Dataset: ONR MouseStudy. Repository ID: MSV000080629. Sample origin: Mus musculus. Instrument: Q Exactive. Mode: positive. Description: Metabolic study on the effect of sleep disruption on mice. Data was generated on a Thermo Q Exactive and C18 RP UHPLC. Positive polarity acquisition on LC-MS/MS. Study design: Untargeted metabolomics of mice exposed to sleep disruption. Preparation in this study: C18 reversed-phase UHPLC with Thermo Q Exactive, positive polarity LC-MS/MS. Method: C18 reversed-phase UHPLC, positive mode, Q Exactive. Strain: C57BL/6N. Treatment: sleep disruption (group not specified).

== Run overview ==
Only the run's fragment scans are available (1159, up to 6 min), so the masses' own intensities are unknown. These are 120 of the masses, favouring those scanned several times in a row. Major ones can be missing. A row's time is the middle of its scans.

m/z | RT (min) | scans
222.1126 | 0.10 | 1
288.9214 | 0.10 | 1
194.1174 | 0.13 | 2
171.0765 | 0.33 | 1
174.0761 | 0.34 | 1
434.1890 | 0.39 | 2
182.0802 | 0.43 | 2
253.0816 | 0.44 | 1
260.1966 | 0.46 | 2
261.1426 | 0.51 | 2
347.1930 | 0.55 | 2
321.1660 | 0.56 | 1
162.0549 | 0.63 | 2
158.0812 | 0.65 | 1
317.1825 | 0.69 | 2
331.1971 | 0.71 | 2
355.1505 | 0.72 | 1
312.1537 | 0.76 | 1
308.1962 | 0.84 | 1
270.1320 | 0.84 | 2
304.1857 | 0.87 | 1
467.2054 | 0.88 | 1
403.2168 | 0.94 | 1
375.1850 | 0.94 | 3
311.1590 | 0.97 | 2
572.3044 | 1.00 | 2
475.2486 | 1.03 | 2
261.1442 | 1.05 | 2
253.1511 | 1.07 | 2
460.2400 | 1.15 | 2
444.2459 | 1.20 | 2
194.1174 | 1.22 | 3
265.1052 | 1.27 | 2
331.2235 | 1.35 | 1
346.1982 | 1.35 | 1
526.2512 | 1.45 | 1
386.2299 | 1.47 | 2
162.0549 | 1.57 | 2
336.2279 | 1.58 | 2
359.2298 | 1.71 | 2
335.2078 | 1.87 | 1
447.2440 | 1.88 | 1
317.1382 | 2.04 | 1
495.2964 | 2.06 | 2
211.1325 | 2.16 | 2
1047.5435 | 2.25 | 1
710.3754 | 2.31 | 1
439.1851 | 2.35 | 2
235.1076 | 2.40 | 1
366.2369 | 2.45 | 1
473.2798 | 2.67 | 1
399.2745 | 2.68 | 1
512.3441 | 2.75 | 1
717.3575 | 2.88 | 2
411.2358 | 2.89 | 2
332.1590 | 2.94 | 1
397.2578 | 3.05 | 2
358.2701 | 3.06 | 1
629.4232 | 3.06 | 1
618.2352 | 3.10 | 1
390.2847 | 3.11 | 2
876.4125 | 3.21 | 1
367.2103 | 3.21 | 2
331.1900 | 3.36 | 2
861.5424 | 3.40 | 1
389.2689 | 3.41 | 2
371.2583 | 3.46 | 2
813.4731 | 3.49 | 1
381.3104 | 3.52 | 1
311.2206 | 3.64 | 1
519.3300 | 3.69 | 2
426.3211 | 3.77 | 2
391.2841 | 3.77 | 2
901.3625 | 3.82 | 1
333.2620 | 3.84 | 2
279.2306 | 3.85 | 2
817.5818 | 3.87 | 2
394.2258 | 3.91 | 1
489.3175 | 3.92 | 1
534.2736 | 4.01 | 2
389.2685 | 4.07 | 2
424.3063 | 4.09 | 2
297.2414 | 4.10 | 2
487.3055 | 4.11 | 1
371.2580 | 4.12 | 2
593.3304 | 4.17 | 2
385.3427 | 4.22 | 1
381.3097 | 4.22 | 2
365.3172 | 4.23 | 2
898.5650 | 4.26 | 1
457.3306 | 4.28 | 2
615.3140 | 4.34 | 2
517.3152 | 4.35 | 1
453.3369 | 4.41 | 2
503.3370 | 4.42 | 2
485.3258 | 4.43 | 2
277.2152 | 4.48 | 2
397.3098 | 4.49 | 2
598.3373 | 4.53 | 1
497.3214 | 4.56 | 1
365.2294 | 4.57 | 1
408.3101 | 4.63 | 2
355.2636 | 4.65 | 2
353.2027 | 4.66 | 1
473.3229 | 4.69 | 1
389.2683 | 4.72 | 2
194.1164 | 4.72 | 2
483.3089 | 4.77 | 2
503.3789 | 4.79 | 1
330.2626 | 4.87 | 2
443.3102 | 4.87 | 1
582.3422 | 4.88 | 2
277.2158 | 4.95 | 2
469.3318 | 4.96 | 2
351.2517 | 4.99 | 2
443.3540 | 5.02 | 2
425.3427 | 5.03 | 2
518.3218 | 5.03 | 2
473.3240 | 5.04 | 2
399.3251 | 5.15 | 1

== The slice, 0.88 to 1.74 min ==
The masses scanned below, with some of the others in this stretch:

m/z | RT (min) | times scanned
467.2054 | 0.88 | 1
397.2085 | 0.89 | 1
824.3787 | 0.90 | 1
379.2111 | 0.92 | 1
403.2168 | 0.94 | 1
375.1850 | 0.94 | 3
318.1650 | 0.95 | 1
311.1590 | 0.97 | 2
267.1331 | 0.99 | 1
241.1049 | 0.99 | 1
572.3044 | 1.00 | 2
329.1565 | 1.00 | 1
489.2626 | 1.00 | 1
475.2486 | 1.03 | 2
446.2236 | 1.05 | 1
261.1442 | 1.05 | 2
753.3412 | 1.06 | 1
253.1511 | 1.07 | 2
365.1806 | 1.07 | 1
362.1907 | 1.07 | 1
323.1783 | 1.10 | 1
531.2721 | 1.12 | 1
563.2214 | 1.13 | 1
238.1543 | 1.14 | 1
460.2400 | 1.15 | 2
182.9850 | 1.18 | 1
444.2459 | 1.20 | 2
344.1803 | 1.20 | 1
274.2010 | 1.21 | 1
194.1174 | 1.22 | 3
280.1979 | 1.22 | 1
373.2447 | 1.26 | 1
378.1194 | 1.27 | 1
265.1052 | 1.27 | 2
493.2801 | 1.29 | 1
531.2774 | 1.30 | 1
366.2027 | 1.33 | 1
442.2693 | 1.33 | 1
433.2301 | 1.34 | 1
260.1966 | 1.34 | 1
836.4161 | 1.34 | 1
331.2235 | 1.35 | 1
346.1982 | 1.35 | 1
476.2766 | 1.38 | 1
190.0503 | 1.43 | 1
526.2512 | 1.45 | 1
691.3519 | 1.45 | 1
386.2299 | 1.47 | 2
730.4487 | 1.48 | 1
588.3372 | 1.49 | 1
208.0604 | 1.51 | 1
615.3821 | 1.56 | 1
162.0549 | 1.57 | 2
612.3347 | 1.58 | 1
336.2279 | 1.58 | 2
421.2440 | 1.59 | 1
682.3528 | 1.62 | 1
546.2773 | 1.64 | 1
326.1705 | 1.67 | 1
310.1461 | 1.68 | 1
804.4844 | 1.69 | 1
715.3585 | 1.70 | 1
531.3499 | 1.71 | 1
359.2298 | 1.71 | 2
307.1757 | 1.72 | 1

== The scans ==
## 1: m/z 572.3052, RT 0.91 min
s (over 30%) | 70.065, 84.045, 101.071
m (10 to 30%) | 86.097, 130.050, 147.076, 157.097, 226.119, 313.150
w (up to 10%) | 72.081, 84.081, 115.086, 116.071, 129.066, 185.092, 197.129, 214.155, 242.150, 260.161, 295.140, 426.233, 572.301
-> Likely formula C24H41N7O9 ([M+H]+, ion C24H42N7O9+). Confidence 0.96.
Peak assignments:
  70.065: C4H8N+
  84.045: C4H6NO+
  84.081: C5H10N+
  86.097: C5H12N+
  101.071: C4H9N2O+
  115.086: C5H11N2O+
  129.066: C5H9N2O2+
  130.050: C5H8NO3+
  147.076: C5H11N2O3+
  157.097: C7H13N2O2+
  185.092: C8H13N2O3+
  197.129: C10H17N2O2+
  226.119: C10H16N3O3+
  572.301: C24H42N7O9+ (precursor)

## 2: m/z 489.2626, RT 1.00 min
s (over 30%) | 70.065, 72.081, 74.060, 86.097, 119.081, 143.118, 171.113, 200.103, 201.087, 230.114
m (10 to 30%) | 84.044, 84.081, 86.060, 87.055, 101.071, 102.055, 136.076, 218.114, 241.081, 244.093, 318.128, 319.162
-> Likely formula C20H36N6O8 ([M+H]+, ion C20H37N6O8+). Confidence 0.76.
Peak assignments:
  70.065: C4H8N+
  72.081: C4H10N+
  74.060: C3H8NO+
  84.044: C4H6NO+
  84.081: C5H10N+
  86.060: C4H8NO+
  86.097: C5H12N+
  87.055: C3H7N2O+
  101.071: C4H9N2O+
  102.055: C4H8NO2+
  119.081: C4H11N2O2+
  136.076: C8H10NO+
  143.118: C7H15N2O+
  171.113: C8H15N2O2+
  200.103: C8H14N3O3+
  201.087: C8H13N2O4+
  218.114: C8H16N3O4+
  230.114: C9H16N3O4+
  241.081: C10H13N2O5+
  244.093: C9H14N3O5+
  319.162: C12H23N4O6+ loss of C8H14N2O2

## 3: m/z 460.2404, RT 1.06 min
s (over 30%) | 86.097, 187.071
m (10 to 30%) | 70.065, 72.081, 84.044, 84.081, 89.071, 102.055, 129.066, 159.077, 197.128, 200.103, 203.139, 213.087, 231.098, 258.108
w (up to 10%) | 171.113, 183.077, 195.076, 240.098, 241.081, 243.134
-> Likely formula C19H33N5O8 ([M+H]+, ion C19H34N5O8+). This scan alone may not settle the call. Confidence 0.81.
Peak assignments:
  70.065: C4H8N+
  72.081: C4H10N+
  84.044: C4H6NO+
  84.081: C5H10N+
  86.097: C5H12N+
  89.071: C3H9N2O+
  102.055: C4H8NO2+
  129.066: C5H9N2O2+
  159.077: C6H11N2O3+
  171.113: C8H15N2O2+
  183.077: C8H11N2O3+
  187.071: C7H11N2O4+
  195.076: C9H11N2O3+
  197.128: C10H17N2O2+
  200.103: C8H14N3O3+
  203.139: C9H19N2O3+
  213.087: C9H13N2O4+
  231.098: C9H15N2O5+
  240.098: C10H14N3O4+
  241.081: C10H13N2O5+
  243.134: C11H19N2O4+
  258.108: C10H16N3O5+

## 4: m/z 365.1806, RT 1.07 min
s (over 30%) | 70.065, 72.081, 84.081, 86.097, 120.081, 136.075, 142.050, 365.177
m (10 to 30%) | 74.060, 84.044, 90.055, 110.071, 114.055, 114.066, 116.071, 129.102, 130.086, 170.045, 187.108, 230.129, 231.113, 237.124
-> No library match. Candidate ion formulas, none certain: C17H25N4O5+ 0.24. Low-mass fragments fit 142.050 C6H8NO3+, 120.081 C8H10N+, 116.071 C5H10NO2+, 114.066 C4H8N3O+, 114.055 C5H8NO2+, 90.055 C3H8NO2+, 86.097 C5H12N+, 84.081 C5H10N+, 84.044 C4H6NO+, 74.060 C3H8NO+, 72.081 C4H10N+, 70.065 C4H8N+.

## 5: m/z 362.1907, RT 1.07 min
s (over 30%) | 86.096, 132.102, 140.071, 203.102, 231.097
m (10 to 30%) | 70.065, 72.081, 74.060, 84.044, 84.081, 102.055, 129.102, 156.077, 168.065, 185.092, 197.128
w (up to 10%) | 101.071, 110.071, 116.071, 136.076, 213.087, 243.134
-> Likely formula C15H27N3O7 ([M+H]+, ion C15H28N3O7+). Confidence 0.96.
Possible structures for C15H27N3O7 [M+H]+ (probability):
  Thr-Glu-Leu, CC(C)CC(NC(=O)C(CCC(=O)O)NC(=O)C(N)C(C)O)C(=O)O 0.25
  Thr-Glu-Ile, CCC(C)C(NC(=O)C(CCC(=O)O)NC(=O)C(N)C(C)O)C(=O)O 0.09
  something else 0.66
Peak assignments:
  70.065: C4H8N+
  72.081: C4H10N+
  74.060: C3H8NO+
  84.044: C4H6NO+
  84.081: C5H10N+
  86.096: C5H12N+
  101.071: C4H9N2O+
  102.055: C4H8NO2+
  110.071: C5H8N3+
  116.071: C5H10NO2+
  129.102: C6H13N2O+
  132.102: C6H14NO2+
  136.076: C8H10NO+
  140.071: C7H10NO2+
  156.077: C6H10N3O2+
  168.065: C8H10NO3+ loss of C7H18N2O4
  185.092: C8H13N2O3+ loss of C7H15NO4
  197.128: C10H17N2O2+ loss of C5H11NO5
  203.102: C8H15N2O4+ loss of C7H13NO3
  213.087: C9H13N2O4+ loss of C6H15NO3
  231.097: C9H15N2O5+ loss of C6H13NO2
  243.134: C11H19N2O4+ loss of C4H9NO3

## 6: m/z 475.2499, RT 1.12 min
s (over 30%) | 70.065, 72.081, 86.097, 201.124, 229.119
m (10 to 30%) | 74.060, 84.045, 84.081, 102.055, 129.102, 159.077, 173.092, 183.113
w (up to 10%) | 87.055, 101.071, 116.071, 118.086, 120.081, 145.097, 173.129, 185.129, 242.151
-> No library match. Candidate ion formulas, none certain: C19H35N6O8+ 0.09. Low-mass fragments fit 173.129 C8H17N2O2+, 159.077 C6H11N2O3+, 145.097 C6H13N2O2+, 129.102 C6H13N2O+, 120.081 C8H10N+, 118.086 C5H12NO2+, 116.071 C5H10NO2+, 102.055 C4H8NO2+, 101.071 C4H9N2O+, 87.055 C3H7N2O+, 86.097 C5H12N+, 84.081 C5H10N+, 84.045 C4H6NO+, 74.060 C3H8NO+, 72.081 C4H10N+, 70.065 C4H8N+.

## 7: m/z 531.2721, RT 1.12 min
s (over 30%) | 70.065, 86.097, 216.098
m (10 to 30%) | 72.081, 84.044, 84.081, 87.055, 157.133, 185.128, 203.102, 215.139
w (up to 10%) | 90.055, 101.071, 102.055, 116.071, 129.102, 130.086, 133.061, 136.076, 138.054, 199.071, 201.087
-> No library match. Formula: undetermined. Low-mass fragments fit 157.133 C8H17N2O+, 136.076 C8H10NO+, 116.071 C5H10NO2+, 102.055 C4H8NO2+, 101.071 C4H9N2O+, 90.055 C3H8NO2+, 87.055 C3H7N2O+, 86.097 C5H12N+, 84.081 C5H10N+, 84.044 C4H6NO+, 72.081 C4H10N+, 70.065 C4H8N+.

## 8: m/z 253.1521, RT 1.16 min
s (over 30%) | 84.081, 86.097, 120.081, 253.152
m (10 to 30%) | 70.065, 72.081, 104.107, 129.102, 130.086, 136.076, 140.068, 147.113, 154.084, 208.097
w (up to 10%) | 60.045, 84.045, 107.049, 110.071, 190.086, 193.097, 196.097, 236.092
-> Tentative composition C11H22N2NaO3+. Confidence 0.53.
Peak assignments:
  60.045: C2H6NO+ loss of C9H16NNaO2
  70.065: C4H8N+ loss of C7H14NNaO3
  72.081: C4H10N+ loss of C7H12NNaO3
  84.045: C4H6NO+ loss of C7H16NNaO2
  84.081: C5H10N+ loss of C6H12NNaO3
  86.097: C5H12N+ loss of C6H10NNaO3
  104.107: C5H14NO+ loss of C6H8NNaO2
  107.049: C7H7O+
  120.081: C8H10N+
  129.102: C6H13N2O+ loss of C5H9NaO2
  130.086: C6H12NO2+ loss of C5H10NNaO
  136.076: C8H10NO+
  140.068: C5H11NNaO2+ loss of C6H11NO
  147.113: C6H15N2O2+ loss of C5H7NaO
  154.084: C6H13NNaO2+ loss of C5H9NO
  253.152: C11H22N2NaO3+ (precursor)

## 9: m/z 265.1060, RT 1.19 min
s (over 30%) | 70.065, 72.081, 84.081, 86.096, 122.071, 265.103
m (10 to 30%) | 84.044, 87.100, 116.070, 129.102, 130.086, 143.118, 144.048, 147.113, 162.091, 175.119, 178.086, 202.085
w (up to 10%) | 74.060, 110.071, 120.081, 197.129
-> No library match. Formula: undetermined. Low-mass fragments fit 143.118 C7H15N2O+, 129.102 C6H13N2O+, 122.071 C6H8N3+, 120.081 C8H10N+, 116.070 C5H10NO2+, 110.071 C5H8N3+, 86.096 C5H12N+, 84.081 C5H10N+, 84.044 C4H6NO+, 74.060 C3H8NO+, 72.081 C4H10N+, 70.065 C4H8N+.

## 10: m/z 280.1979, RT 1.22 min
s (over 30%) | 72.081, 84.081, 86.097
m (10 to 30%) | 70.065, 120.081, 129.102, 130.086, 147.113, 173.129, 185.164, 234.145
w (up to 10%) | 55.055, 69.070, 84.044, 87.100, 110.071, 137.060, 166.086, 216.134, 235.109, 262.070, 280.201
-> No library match. Candidate ion formulas, none certain: C10H26N5O4+ 0.20. Low-mass fragments fit 147.113 C6H15N2O2+, 129.102 C6H13N2O+, 86.097 C5H12N+, 84.081 C5H10N+, 84.044 C4H6NO+, 72.081 C4H10N+, 70.065 C4H8N+, 69.070 C5H9+, 55.055 C4H7+.

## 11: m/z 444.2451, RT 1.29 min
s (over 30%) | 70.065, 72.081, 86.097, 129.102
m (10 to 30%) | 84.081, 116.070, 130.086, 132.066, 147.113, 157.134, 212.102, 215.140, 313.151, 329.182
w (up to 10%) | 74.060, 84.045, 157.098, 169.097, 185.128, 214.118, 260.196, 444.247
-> Tentative composition C19H34N5O7+. This ion alone may not settle the call. Confidence 0.60.
Peak assignments:
  70.065: C4H8N+
  72.081: C4H10N+
  74.060: C3H8NO+
  84.045: C4H6NO+
  84.081: C5H10N+
  86.097: C5H12N+
  116.070: C5H10NO2+
  129.102: C6H13N2O+
  130.086: C6H12NO2+
  132.066: C5H10NO3+
  147.113: C6H15N2O2+
  157.098: C7H13N2O2+
  157.134: C8H17N2O+
  169.097: C8H13N2O2+
  185.128: C9H17N2O2+
  212.102: C9H14N3O3+
  214.118: C9H16N3O3+
  215.140: C10H19N2O3+
  260.196: C12H26N3O3+ loss of C7H8N2O4
  313.151: C13H21N4O5+ loss of C6H13NO2
  329.182: C14H25N4O5+ loss of C5H9NO2
  444.247: C19H34N5O7+ (precursor)

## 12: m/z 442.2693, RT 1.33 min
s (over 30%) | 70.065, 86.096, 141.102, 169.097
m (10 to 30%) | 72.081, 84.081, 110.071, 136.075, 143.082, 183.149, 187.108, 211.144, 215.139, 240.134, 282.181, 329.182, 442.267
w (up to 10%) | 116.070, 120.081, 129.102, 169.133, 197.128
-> Likely formula C25H35N3O4 ([M+H]+, ion C25H36N3O4+). Confidence 0.74.
Peak assignments:
  70.065: C4H8N+
  72.081: C4H10N+
  84.081: C5H10N+
  86.096: C5H12N+
  110.071: C5H8N3+
  116.070: C5H10NO2+
  120.081: C8H10N+
  129.102: C6H13N2O+
  136.075: C8H10NO+
  141.102: C7H13N2O+
  143.082: C6H11N2O2+
  169.097: C8H13N2O2+
  169.133: C9H17N2O+
  183.149: C10H19N2O+
  187.108: C8H15N2O3+
  197.128: C10H17N2O2+
  211.144: C11H19N2O2+
  215.139: C10H19N2O3+
  240.134: C11H18N3O3+
  282.181: C14H24N3O3+ loss of C11H12O
  442.267: C25H36N3O4+ (precursor)

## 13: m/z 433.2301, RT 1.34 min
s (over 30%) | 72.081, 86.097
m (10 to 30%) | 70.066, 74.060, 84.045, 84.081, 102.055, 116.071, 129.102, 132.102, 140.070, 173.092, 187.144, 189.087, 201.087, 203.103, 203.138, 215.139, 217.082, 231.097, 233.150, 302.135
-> Likely formula C18H32N4O8 ([M+H]+, ion C18H33N4O8+). Confidence 0.89.
Peak assignments:
  70.066: C4H8N+
  72.081: C4H10N+
  74.060: C3H8NO+
  84.045: C4H6NO+
  84.081: C5H10N+
  86.097: C5H12N+
  102.055: C4H8NO2+
  116.071: C5H10NO2+
  129.102: C6H13N2O+
  132.102: C6H14NO2+
  140.070: C5H8N4O+•
  173.092: C7H13N2O3+
  187.144: C9H19N2O2+
  189.087: C7H13N2O4+
  201.087: C8H13N2O4+
  203.103: C8H15N2O4+
  203.138: C9H19N2O3+
  215.139: C10H19N2O3+
  217.082: C8H13N2O5+
  231.097: C9H15N2O5+
  233.150: C10H21N2O4+
  302.135: C12H20N3O6+ loss of C6H13NO2

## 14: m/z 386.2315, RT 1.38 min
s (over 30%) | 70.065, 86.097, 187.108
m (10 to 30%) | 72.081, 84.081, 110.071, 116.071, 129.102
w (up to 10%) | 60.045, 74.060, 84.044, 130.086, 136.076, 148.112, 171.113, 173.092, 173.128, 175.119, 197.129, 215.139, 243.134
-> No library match. Formula: undetermined. Low-mass fragments fit 148.112 C10H14N+, 116.071 C5H10NO2+, 86.097 C5H12N+, 84.081 C5H10N+, 84.044 C4H6NO+, 74.060 C3H8NO+, 72.081 C4H10N+, 70.065 C4H8N+.

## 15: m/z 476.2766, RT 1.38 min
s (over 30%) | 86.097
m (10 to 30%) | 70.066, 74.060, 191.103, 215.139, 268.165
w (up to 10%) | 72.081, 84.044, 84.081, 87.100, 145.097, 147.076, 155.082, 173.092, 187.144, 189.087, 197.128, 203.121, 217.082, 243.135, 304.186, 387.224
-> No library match. Formula: undetermined. Low-mass fragments fit 155.082 C7H11N2O2+, 147.076 C5H11N2O3+, 86.097 C5H12N+, 84.081 C5H10N+, 74.060 C3H8NO+, 72.081 C4H10N+, 70.066 C4H8N+.

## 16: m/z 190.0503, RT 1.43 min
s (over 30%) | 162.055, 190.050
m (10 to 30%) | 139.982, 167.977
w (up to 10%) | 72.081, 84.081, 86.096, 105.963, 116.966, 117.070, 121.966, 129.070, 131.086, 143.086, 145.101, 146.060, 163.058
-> [M+H]+ of C10H7NO3; best candidate, uncertain: Kynurenic acid, O=C(O)c1cc(=O)c2ccccc2[nH]1. Confidence 0.59. Likely class: Quinolines and derivatives.
Possible structures for C10H7NO3 [M+H]+ (probability):
  Kynurenic acid, O=C(O)c1cc(=O)c2ccccc2[nH]1 0.59
  something else 0.41
Peak assignments:
  146.060: C9H8NO+ loss of CO2
  162.055: C9H8NO2+ loss of CO
  190.050: C10H8NO3+ (precursor)

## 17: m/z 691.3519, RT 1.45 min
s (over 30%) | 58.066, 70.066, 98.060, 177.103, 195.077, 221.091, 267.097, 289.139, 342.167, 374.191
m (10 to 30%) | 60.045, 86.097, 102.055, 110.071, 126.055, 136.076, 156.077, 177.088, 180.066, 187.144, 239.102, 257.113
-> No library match. Formula: undetermined. Low-mass fragments fit 136.076 C8H10NO+, 126.055 C6H8NO2+, 110.071 C5H8N3+, 102.055 C4H8NO2+, 98.060 C5H8NO+, 86.097 C5H12N+, 70.066 C4H8N+, 60.045 C2H6NO+, 58.066 C3H8N+.

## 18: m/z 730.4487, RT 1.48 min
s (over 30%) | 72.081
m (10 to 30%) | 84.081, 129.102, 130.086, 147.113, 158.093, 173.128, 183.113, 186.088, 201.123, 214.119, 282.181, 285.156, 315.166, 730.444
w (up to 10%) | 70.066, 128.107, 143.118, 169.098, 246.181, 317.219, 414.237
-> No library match. Formula: undetermined. Low-mass fragments fit 147.113 C6H15N2O2+, 128.107 C7H14NO+, 84.081 C5H10N+, 72.081 C4H10N+, 70.066 C4H8N+.

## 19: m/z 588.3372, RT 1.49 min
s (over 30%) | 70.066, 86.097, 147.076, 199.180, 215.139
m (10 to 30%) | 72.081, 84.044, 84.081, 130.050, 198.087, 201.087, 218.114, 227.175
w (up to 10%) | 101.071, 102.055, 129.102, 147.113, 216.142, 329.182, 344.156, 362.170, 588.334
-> Likely formula C25H45N7O9 ([M+H]+, ion C25H46N7O9+). Confidence 0.89.
Peak assignments:
  70.066: C4H8N+
  72.081: C4H10N+
  84.044: C4H6NO+
  84.081: C5H10N+
  86.097: C5H12N+
  101.071: C4H9N2O+
  102.055: C4H8NO2+
  129.102: C6H13N2O+
  130.050: C5H8NO3+
  147.076: C5H11N2O3+
  147.113: C6H15N2O2+
  198.087: C8H12N3O3+
  199.180: C11H23N2O+
  201.087: C8H13N2O4+
  215.139: C10H19N2O3+
  227.175: C12H23N2O2+
  344.156: C13H22N5O6+
  588.334: C25H46N7O9+ (precursor)

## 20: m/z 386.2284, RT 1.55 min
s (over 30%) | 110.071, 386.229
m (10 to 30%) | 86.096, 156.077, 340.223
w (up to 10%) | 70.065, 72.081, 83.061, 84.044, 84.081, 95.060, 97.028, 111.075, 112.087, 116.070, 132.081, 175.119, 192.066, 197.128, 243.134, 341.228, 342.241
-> Tentative composition C18H32N3O6+. Confidence 0.74.
Peak assignments:
  70.065: C4H8N+
  72.081: C4H10N+
  83.061: C4H7N2+
  84.044: C4H6NO+
  84.081: C5H10N+
  86.096: C5H12N+
  95.060: C5H7N2+
  97.028: C5H5O2+
  110.071: C5H8N3+
  112.087: C5H10N3+
  116.070: C5H10NO2+
  132.081: C9H10N+
  156.077: C6H10N3O2+
  192.066: C10H10NO3+
  197.128: C10H17N2O2+ loss of C8H15NO4
  243.134: C11H19N2O4+ loss of C7H13NO2
  340.223: C17H30N3O4+ loss of CH2O2
  386.229: C18H32N3O6+ (precursor)

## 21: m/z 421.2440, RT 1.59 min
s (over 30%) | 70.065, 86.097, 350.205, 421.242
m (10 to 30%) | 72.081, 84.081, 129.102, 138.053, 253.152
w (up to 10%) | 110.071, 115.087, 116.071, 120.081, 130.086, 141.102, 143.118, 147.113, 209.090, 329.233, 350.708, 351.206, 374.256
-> Tentative composition C19H34N4NaO5+. This ion alone may not settle the call. Confidence 0.59.
Peak assignments:
  70.065: C4H8N+
  72.081: C4H10N+
  84.081: C5H10N+
  86.097: C5H12N+
  110.071: C5H8N3+
  115.087: C5H11N2O+
  116.071: C5H10NO2+
  120.081: C8H10N+
  129.102: C6H13N2O+
  130.086: C6H12NO2+
  138.053: C5H9NNaO2+
  141.102: C7H13N2O+
  143.118: C7H15N2O+
  147.113: C6H15N2O2+
  209.090: C8H14N2NaO3+
  253.152: C11H22N2NaO3+ loss of C8H12N2O2
  350.205: C16H29N3NaO4+ loss of C3H5NO
  421.242: C19H34N4NaO5+ (precursor)

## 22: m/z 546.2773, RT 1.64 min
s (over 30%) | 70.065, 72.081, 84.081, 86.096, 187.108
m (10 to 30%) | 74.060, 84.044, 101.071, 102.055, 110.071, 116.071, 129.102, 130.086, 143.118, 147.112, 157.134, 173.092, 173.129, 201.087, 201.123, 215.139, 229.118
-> Tentative composition C23H40N5O10+. This spectrum alone may not be enough to confirm it. Confidence 0.66.
Peak assignments:
  70.065: C4H8N+
  72.081: C4H10N+
  74.060: C3H8NO+
  84.044: C4H6NO+
  84.081: C5H10N+
  86.096: C5H12N+
  101.071: C4H9N2O+
  102.055: C4H8NO2+
  110.071: C5H8N3+
  116.071: C5H10NO2+
  129.102: C6H13N2O+
  130.086: C6H12NO2+
  143.118: C7H15N2O+
  147.112: C6H15N2O2+
  157.134: C8H17N2O+
  173.092: C7H13N2O3+
  173.129: C8H17N2O2+
  187.108: C8H15N2O3+
  201.087: C8H13N2O4+
  201.123: C9H17N2O3+
  215.139: C10H19N2O3+
  229.118: C10H17N2O4+

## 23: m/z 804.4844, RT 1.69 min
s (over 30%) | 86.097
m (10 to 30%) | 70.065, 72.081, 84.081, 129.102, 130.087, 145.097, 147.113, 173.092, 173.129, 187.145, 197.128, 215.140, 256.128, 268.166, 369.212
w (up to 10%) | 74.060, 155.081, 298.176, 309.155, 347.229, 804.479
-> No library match. Formula: undetermined. Low-mass fragments fit 147.113 C6H15N2O2+, 145.097 C6H13N2O2+, 130.087 C6H12NO2+, 86.097 C5H12N+, 84.081 C5H10N+, 74.060 C3H8NO+, 72.081 C4H10N+, 70.065 C4H8N+.

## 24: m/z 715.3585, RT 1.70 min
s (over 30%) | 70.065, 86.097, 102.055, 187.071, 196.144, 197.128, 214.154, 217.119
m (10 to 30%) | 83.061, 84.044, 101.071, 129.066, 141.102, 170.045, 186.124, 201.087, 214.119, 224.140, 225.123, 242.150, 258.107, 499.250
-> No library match. Formula: undetermined. Low-mass fragments fit 129.066 C5H9N2O2+, 102.055 C4H8NO2+, 101.071 C4H9N2O+, 86.097 C5H12N+, 84.044 C4H6NO+, 83.061 C4H7N2+, 70.065 C4H8N+.

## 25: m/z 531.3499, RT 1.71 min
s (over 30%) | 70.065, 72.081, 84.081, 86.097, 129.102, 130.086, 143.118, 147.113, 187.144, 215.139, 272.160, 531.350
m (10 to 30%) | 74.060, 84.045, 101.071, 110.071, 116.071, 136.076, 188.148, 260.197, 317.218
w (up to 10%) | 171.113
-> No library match. Candidate ion formulas, none certain: C24H47N6O7+ 0.20. Low-mass fragments fit 147.113 C6H15N2O2+, 143.118 C7H15N2O+, 136.076 C8H10NO+, 130.086 C6H12NO2+, 116.071 C5H10NO2+, 110.071 C5H8N3+, 101.071 C4H9N2O+, 86.097 C5H12N+, 84.081 C5H10N+, 84.045 C4H6NO+, 74.060 C3H8NO+, 72.081 C4H10N+, 70.065 C4H8N+.

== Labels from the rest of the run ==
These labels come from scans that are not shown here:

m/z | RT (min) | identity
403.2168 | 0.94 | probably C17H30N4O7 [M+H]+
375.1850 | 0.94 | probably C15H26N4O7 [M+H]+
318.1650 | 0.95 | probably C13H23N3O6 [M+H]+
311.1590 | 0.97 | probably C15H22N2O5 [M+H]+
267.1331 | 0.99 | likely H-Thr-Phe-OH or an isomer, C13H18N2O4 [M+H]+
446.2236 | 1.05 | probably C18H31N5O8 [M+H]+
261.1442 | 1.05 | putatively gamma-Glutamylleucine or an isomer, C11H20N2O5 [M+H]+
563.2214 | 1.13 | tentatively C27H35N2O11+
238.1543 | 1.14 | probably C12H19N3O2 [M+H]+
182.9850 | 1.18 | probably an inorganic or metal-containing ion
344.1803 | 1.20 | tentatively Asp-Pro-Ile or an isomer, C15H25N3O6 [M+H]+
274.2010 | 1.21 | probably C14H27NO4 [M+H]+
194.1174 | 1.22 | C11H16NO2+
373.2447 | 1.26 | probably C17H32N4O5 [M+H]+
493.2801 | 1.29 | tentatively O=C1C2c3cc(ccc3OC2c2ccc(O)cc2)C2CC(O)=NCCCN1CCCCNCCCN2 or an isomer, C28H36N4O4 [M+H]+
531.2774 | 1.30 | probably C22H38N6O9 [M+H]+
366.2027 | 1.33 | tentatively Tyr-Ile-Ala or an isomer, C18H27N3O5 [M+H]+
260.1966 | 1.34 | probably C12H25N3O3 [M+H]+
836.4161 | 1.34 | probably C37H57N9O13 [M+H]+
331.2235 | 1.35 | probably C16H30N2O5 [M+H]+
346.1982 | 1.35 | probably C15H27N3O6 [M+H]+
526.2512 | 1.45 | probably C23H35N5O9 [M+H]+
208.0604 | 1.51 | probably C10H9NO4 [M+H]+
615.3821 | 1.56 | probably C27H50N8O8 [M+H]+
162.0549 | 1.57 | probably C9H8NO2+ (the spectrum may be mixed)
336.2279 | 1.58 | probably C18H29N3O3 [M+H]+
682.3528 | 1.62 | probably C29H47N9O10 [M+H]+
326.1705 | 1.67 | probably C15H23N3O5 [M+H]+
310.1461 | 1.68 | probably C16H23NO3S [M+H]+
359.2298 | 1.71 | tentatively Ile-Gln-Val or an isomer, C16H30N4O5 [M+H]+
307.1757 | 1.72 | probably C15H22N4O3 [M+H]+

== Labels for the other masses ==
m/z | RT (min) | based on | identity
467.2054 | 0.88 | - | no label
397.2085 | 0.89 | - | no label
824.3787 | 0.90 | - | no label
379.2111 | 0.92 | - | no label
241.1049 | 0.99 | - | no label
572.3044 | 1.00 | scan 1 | probably C24H41N7O9 [M+H]+
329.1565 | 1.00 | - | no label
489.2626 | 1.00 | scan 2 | probably C20H36N6O8 [M+H]+
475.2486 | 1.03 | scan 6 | no label
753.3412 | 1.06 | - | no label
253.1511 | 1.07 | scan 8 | tentatively C11H22N2NaO3+
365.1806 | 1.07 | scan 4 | no label
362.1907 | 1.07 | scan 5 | probably C15H27N3O7 [M+H]+
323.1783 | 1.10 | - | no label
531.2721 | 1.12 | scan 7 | no label
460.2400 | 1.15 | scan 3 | probably C19H33N5O8 [M+H]+
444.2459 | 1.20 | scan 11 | tentatively C19H34N5O7+
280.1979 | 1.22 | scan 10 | no label
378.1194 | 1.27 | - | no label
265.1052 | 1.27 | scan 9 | no label
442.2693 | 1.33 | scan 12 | probably C25H35N3O4 [M+H]+
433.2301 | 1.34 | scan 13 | probably C18H32N4O8 [M+H]+
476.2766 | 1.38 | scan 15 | no label
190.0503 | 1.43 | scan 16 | tentatively Kynurenic acid, C10H7NO3 [M+H]+
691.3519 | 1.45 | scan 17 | no label
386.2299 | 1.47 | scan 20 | tentatively C18H32N3O6+
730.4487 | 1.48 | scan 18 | no label
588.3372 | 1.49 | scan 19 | probably C25H45N7O9 [M+H]+
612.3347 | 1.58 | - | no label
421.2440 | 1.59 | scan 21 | tentatively C19H34N4NaO5+
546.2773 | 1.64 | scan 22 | tentatively C23H40N5O10+
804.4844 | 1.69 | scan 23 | no label
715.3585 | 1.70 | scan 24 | no label
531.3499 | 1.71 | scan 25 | no label